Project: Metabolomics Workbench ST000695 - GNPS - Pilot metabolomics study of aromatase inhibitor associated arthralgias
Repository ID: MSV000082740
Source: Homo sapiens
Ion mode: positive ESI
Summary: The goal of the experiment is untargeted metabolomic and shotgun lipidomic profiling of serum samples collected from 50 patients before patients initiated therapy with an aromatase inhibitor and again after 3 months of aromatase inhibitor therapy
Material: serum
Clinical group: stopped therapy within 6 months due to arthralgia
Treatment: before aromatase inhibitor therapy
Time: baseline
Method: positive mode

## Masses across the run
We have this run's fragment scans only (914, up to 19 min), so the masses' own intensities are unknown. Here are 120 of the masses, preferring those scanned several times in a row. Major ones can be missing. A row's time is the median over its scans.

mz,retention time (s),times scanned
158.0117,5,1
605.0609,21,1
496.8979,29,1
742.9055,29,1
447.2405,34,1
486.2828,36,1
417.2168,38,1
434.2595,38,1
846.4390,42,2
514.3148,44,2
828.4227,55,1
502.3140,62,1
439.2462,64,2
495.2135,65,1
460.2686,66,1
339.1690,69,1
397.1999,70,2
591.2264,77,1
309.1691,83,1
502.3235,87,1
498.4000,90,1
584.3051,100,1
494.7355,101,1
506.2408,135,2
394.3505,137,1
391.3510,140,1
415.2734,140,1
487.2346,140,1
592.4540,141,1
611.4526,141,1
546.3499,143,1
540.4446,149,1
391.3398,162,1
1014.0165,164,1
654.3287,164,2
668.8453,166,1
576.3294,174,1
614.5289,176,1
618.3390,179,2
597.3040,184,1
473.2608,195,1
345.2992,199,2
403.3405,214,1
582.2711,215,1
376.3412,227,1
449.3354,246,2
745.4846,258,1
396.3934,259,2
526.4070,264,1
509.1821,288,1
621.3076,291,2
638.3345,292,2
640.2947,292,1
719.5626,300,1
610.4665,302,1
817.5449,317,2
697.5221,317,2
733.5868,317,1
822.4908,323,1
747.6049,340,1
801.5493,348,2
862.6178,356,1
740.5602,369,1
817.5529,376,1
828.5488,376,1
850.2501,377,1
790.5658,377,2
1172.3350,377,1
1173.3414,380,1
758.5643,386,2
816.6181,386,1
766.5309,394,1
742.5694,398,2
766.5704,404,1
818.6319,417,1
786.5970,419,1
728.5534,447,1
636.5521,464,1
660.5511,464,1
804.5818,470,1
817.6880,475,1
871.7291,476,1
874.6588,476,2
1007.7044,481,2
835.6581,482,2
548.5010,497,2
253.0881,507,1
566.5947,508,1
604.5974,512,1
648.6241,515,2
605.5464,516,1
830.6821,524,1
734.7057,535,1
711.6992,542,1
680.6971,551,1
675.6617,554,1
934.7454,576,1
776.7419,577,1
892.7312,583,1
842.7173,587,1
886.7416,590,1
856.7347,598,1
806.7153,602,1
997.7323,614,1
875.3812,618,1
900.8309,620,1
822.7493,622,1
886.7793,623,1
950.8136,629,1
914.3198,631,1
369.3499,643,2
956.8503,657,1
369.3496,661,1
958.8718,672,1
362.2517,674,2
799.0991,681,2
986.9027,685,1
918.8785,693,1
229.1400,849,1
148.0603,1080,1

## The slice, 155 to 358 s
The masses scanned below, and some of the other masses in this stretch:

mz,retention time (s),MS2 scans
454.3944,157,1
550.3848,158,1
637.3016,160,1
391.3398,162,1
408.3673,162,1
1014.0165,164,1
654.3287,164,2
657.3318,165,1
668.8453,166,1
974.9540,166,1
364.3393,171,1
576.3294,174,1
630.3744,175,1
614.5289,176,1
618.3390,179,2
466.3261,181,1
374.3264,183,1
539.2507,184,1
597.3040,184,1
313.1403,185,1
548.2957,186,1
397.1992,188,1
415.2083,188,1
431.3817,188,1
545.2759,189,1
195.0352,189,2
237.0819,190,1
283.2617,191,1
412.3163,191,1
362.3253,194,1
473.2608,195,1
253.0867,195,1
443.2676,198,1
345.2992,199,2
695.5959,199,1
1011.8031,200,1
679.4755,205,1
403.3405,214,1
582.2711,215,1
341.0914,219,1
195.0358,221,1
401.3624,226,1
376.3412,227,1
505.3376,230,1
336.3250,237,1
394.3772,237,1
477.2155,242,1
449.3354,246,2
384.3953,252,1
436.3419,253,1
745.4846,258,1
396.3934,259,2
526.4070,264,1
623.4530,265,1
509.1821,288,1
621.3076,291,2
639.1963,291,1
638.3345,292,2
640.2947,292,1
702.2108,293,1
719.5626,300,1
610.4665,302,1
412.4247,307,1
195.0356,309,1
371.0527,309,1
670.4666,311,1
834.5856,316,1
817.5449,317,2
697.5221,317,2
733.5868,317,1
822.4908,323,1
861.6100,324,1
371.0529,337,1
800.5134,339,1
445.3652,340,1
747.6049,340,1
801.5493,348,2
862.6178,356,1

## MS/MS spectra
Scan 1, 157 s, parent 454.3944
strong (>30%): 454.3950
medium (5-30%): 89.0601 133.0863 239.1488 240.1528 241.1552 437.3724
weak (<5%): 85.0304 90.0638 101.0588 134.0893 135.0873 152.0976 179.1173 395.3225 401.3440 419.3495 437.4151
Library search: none. Formula: undetermined. Neutral losses: NH3 to 437.3724. Low-mass fragments fit 89.0601 C4H9O2+. Possible markers: 89.0601 (polyethylene glycol unit).

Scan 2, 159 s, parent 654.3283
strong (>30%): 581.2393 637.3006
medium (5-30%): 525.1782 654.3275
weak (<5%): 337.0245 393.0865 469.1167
Best ion formula, uncertain: C33H54NO8P2+. This spectrum alone may not be enough to confirm it.

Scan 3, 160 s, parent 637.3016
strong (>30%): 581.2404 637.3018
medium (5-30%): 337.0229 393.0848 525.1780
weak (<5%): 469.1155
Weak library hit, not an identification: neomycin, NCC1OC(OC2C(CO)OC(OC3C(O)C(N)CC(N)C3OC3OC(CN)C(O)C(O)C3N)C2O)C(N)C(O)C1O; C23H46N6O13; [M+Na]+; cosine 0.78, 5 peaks. Formula: undetermined.

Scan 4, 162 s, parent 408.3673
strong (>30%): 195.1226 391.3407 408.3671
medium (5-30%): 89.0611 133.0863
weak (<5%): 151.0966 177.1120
[M+NH4]+ of C22H46O5; a weak lead is 2-[2-[2-(2-tetradecoxyethoxy)ethoxy]ethoxy]ethanol, CCCCCCCCCCCCCCOCCOCCOCCOCCO or something close to it. Class: Organooxygen compounds.
Assigned peaks: 151.0966 C6H15O4+ | 195.1226 C8H19O5+ | 391.3407 C22H47O5+ (NH3 lost) | 408.3671 C22H50NO5+ (precursor)

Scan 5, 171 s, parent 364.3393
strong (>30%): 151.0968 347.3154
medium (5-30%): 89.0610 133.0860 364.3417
[M+NH4]+ of C20H42O4; probably 2-[2-(2-tetradecoxyethoxy)ethoxy]ethanol, CCCCCCCCCCCCCCOCCOCCOCCO or a near isomer. Class: Organooxygen compounds.
Assigned peaks: 151.0968 C6H15O4+ | 347.3154 C20H43O4+ (NH3 lost) | 364.3417 C20H46NO4+ (precursor)

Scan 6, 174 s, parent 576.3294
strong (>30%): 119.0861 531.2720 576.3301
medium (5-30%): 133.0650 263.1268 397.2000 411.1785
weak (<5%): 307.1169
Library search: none. Candidate ion formulas, none certain: C35H46NO6+, score 0.32; C28H51NO9P+, score 0.13. Low-mass fragments fit 119.0861 C9H11+.

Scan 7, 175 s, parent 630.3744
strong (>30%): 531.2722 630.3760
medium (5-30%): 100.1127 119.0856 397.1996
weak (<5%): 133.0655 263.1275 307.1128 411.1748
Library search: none. Candidate ion formulas, none certain: C39H52NO6+, score 0.34. Low-mass fragments fit 119.0856 C9H11+, 100.1127 C6H14N+.

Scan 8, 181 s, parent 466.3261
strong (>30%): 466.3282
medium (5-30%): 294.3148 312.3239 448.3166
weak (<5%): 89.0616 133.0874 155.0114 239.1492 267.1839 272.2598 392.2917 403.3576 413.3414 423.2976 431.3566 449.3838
Ion formula C23H49NO6P+; adduct and structure open. This scan alone may not settle the call.

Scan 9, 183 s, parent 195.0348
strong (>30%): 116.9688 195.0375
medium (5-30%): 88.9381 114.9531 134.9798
Likely inorganic or metal-containing ion.

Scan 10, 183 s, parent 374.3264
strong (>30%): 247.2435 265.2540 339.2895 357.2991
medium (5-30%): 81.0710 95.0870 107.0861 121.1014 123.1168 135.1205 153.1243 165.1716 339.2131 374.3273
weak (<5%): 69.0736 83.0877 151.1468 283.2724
Likely the lipid MG 18:1 (C21H40O4, [M+NH4]+).
Assigned peaks: 81.0710 C6H9+ | 107.0861 C8H11+ | 121.1014 C9H13+ | 123.1168 C9H15+ | 247.2435 C18H31+ | 265.2540 C18H33O+ | 339.2895 C21H39O3+ (H2O + NH3 lost) | 357.2991 C21H41O4+ (NH3 lost) | 374.3273 C21H44NO4+ (precursor)

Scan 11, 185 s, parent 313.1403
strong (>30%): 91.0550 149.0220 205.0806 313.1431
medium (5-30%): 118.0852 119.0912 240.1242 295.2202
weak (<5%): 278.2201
Best ion formula, uncertain: C19H21O4+. This scan alone may not settle the call.

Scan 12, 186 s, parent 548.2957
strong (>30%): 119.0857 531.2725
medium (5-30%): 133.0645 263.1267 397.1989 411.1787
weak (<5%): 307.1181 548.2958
Likely formula C33H38O6 ([M+NH4]+, ion C33H42NO6+).
Assigned peaks: 119.0857 C9H11+ | 133.0645 C9H9O+ | 263.1267 C15H19O4+ | 411.1787 C24H27O6+ (C9H15N lost) | 531.2725 C33H39O6+ (NH3 lost) | 548.2958 C33H42NO6+ (precursor)

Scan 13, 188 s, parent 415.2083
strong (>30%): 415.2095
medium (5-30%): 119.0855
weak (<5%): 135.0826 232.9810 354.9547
Likely formula C24H30O6 ([M+H]+, ion C24H31O6+).
Assigned peaks: 119.0855 C9H11+ | 415.2095 C24H31O6+ (precursor)

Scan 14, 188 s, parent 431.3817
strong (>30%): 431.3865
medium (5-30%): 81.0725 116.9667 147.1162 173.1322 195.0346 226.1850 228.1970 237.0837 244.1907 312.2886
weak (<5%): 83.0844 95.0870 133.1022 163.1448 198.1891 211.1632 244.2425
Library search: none. Formula: undetermined. Low-mass fragments fit 173.1322 C13H17+, 133.1022 C10H13+.

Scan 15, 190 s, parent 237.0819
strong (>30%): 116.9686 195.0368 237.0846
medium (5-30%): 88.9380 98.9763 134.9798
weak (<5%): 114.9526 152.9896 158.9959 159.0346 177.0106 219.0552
Likely inorganic or metal-containing ion.

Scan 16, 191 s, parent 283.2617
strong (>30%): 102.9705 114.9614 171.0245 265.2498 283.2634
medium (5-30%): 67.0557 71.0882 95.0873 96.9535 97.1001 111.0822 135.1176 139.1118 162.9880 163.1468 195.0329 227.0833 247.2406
Ion formula C18H35O2+; adduct and structure open. Some main peaks are unassigned, so the spectrum may be mixed.

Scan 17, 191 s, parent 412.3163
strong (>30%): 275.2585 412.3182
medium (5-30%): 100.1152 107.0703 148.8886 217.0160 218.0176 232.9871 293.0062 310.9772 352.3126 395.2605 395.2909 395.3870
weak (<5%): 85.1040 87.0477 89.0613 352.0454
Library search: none. Candidate ion formulas, none certain: C22H42N3O4+, score 0.19. Low-mass fragments fit 107.0703 C4H11O3+.

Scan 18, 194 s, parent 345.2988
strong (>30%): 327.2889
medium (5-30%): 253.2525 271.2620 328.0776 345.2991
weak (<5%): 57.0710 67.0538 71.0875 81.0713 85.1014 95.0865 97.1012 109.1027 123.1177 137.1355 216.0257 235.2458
A weak lead: MG 17:0, C20H40O4, [M+H]+.
Assigned peaks: 57.0710 C4H9+ | 95.0865 C7H11+ | 253.2525 C17H33O+ (C3H8O3 lost) | 327.2889 C20H39O3+ (H2O lost) | 345.2991 C20H41O4+ (precursor)

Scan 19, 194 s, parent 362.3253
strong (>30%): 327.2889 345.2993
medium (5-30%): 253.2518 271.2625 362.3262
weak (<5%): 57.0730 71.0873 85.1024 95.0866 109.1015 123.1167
Appears at about the same time as scan 18, and together they fit one molecule, C20H40O4, as [M+H]+ there and [M+NH4]+ here. Likely the lipid MG 17:0 (C20H40O4, [M+NH4]+).
Assigned peaks: 253.2518 C17H33O+ | 271.2625 C17H35O2+ (C3H9NO2 lost) | 327.2889 C20H39O3+ (H2O + NH3 lost) | 345.2993 C20H41O4+ (NH3 lost) | 362.3262 C20H44NO4+ (precursor)

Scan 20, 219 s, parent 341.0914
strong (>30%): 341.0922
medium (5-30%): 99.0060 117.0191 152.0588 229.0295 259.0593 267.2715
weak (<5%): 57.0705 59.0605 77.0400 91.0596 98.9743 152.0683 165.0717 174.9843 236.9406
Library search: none. Formula: undetermined. Low-mass fragments fit 117.0191 C4H5O4+, 59.0605 C2H7N2+, 57.0705 C4H9+.

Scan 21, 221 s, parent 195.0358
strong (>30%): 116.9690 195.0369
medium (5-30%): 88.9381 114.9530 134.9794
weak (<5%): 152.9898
Likely inorganic or metal-containing ion.

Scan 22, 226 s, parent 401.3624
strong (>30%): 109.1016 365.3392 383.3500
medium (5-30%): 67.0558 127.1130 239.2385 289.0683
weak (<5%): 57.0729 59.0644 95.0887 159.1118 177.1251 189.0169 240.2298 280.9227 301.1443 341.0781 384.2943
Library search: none. Formula: undetermined. Low-mass fragments fit 127.1130 C8H15O+, 109.1016 C8H13+.

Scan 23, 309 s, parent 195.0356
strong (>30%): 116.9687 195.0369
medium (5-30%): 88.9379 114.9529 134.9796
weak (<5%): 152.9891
Likely inorganic or metal-containing ion.

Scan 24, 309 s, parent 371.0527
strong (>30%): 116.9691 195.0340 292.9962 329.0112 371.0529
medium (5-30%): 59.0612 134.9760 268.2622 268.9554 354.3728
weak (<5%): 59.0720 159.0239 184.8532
Likely metal adduct ion. This scan alone may not settle the call.

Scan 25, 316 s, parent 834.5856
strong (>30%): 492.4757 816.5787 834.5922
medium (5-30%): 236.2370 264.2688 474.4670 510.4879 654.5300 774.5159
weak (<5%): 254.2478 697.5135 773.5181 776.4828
Ion formula C44H84NO13+; adduct and structure open. Class: Sphingolipids.
Assigned peaks: 236.2370 C16H30N+ | 264.2688 C18H34N+ | 474.4670 C32H60NO+ | 492.4757 C32H62NO2+ | 510.4879 C32H64NO3+ | 654.5300 C38H72NO7+ (C6H12O6 lost) | 774.5159 C41H74O13+• | 834.5922 C44H84NO13+ (precursor)

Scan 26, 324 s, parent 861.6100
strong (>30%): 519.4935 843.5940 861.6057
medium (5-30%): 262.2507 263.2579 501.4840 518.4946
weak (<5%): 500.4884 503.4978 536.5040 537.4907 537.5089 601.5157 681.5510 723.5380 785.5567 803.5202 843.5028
Best ion formula, uncertain: C46H86NO13+. What was isolated is the M+1 isotope of that ion.

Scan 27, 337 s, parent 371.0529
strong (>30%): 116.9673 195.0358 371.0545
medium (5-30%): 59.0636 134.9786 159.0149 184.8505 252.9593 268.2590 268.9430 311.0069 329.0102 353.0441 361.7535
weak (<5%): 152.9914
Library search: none. Formula: undetermined. Neutral losses: H2O to 353.0441, C3H6 to 329.0102.

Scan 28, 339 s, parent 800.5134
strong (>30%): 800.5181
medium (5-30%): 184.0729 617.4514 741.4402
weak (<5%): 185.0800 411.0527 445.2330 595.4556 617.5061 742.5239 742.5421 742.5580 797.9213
Best ion formula, uncertain: C44H76NNaO8P+. Class: Glycerophospholipids.

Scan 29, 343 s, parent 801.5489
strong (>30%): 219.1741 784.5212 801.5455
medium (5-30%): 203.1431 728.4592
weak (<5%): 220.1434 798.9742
[M+NH4]+ of C48H69N3O6; best candidate, uncertain: Irganox 3114, CC(C)(C)c1cc(Cn2c(=O)n(Cc3cc(C(C)(C)C)c(O)c(C(C)(C)C)c3)c(=O)n(Cc3cc(C(C)(C)C)c(O)c(C(C)(C)C)c3)c2=O)cc(C(C)(C)C)c1O. Class: Benzene and substituted derivatives.
Assigned peaks: 203.1431 C14H19O+ | 219.1741 C15H23O+ | 801.5455 C48H73N4O6+ (precursor)
Structure candidates for C48H69N3O6 [M+NH4]+, most likely first: Irganox 3114, CC(C)(C)c1cc(Cn2c(=O)n(Cc3cc(C(C)(C)C)c(O)c(C(C)(C)C)c3)c(=O)n(Cc3cc(C(C)(C)C)c(O)c(C(C)(C)C)c3)c2=O)cc(C(C)(C)C)c1O (66%) | other (34%)

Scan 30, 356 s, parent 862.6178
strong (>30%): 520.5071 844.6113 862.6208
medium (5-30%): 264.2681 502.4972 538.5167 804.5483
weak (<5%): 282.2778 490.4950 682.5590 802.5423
A weak lead: Hex2Cer 34:1;O2, C46H87NO13, [M+H]+.
Assigned peaks: 264.2681 C18H34N+ | 502.4972 C34H64NO+ | 520.5071 C34H66NO2+ | 682.5590 C40H76NO7+ (C6H12O6 lost) | 804.5483 C42H78NO13+ (C4H10 lost) | 844.6113 C46H86NO12+ (H2O lost) | 862.6208 C46H88NO13+ (precursor)

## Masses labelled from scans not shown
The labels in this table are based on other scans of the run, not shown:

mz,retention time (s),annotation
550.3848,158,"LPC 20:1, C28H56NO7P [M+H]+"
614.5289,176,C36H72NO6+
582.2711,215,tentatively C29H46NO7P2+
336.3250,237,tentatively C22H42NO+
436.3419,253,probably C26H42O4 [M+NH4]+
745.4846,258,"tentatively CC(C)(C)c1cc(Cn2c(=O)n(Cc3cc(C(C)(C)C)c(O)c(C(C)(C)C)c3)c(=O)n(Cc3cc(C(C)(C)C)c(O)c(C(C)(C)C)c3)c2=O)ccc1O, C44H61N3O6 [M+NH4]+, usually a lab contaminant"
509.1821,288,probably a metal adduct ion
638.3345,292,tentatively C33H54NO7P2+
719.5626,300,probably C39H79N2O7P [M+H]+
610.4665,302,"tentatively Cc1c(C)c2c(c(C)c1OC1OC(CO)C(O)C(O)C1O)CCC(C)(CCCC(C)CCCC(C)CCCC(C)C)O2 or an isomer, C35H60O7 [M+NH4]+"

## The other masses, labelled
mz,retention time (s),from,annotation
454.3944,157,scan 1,not assigned
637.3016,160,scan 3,not assigned
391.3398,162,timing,"probably [M+H]+ of the molecule that gives 408.3673 (C22H46O5), usually a lab contaminant"
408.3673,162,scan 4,"tentatively 2-[2-[2-(2-tetradecoxyethoxy)ethoxy]ethoxy]ethanol or an isomer, C22H46O5 [M+NH4]+, usually a lab contaminant"
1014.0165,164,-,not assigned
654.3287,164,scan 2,tentatively C33H54NO8P2+
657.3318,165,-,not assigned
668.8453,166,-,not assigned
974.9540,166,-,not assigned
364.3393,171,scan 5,"likely 2-[2-(2-tetradecoxyethoxy)ethoxy]ethanol or an isomer, C20H42O4 [M+NH4]+, usually a lab contaminant"
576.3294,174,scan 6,not assigned
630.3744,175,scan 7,not assigned
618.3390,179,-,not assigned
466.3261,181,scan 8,probably C23H49NO6P+
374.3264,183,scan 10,"likely MG 18:1, C21H40O4 [M+NH4]+"
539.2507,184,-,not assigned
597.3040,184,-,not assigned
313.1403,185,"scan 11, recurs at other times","tentatively C19H21O4+ (perhaps background, or a peak's tail)"
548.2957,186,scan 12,probably C33H38O6 [M+NH4]+
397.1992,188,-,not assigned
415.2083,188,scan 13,probably C24H30O6 [M+H]+
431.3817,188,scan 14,not assigned
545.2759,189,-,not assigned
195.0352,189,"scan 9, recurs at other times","probably an inorganic or metal-containing ion (perhaps background, or a peak's tail)"
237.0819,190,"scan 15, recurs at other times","probably an inorganic or metal-containing ion (perhaps background, or a peak's tail)"
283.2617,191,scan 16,probably C18H35O2+ (the spectrum may be mixed)
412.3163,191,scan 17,not assigned
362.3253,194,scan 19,"likely MG 17:0, C20H40O4 [M+NH4]+"
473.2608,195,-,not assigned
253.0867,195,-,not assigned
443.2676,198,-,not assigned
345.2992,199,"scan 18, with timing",probably [M+H]+ of the molecule that gives 362.3253 (likely MG 17:0)
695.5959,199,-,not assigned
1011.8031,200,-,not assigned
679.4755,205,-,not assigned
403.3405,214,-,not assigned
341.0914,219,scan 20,not assigned
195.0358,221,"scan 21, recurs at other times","probably an inorganic or metal-containing ion (perhaps background, or a peak's tail)"
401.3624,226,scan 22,not assigned
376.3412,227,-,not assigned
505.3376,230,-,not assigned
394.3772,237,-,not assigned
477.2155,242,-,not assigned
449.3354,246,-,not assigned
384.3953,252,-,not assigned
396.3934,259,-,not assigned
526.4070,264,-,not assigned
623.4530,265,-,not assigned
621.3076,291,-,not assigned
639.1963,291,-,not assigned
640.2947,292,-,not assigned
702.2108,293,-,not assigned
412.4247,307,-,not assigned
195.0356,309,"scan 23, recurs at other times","probably an inorganic or metal-containing ion (perhaps background, or a peak's tail)"
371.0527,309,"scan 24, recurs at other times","probably a metal adduct ion (perhaps background, or a peak's tail)"
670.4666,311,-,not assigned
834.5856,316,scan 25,C44H84NO13+
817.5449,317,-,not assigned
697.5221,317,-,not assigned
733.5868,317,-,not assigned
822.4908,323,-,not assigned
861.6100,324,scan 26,perhaps an isotope peak of C46H86NO13+
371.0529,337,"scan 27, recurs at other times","not assigned (perhaps background, or a peak's tail)"
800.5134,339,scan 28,tentatively C44H76NNaO8P+
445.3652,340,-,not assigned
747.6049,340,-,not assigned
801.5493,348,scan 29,"tentatively Irganox 3114, C48H69N3O6 [M+NH4]+, usually a lab contaminant"
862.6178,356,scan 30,"tentatively Hex2Cer 34:1;O2, C46H87NO13 [M+H]+"

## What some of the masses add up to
- At 162 s, 2 masses probably come from one molecule, tentatively 2-[2-[2-(2-tetradecoxyethoxy)ethoxy]ethoxy]ethanol or an isomer (C22H46O5), usually a lab contaminant: 408.3673 [M+NH4]+ and 391.3398 [M+H]+.
- At 194 s, 2 masses probably come from one molecule, likely MG 17:0 (C20H40O4): 362.3253 [M+NH4]+ and 345.2992 [M+H]+.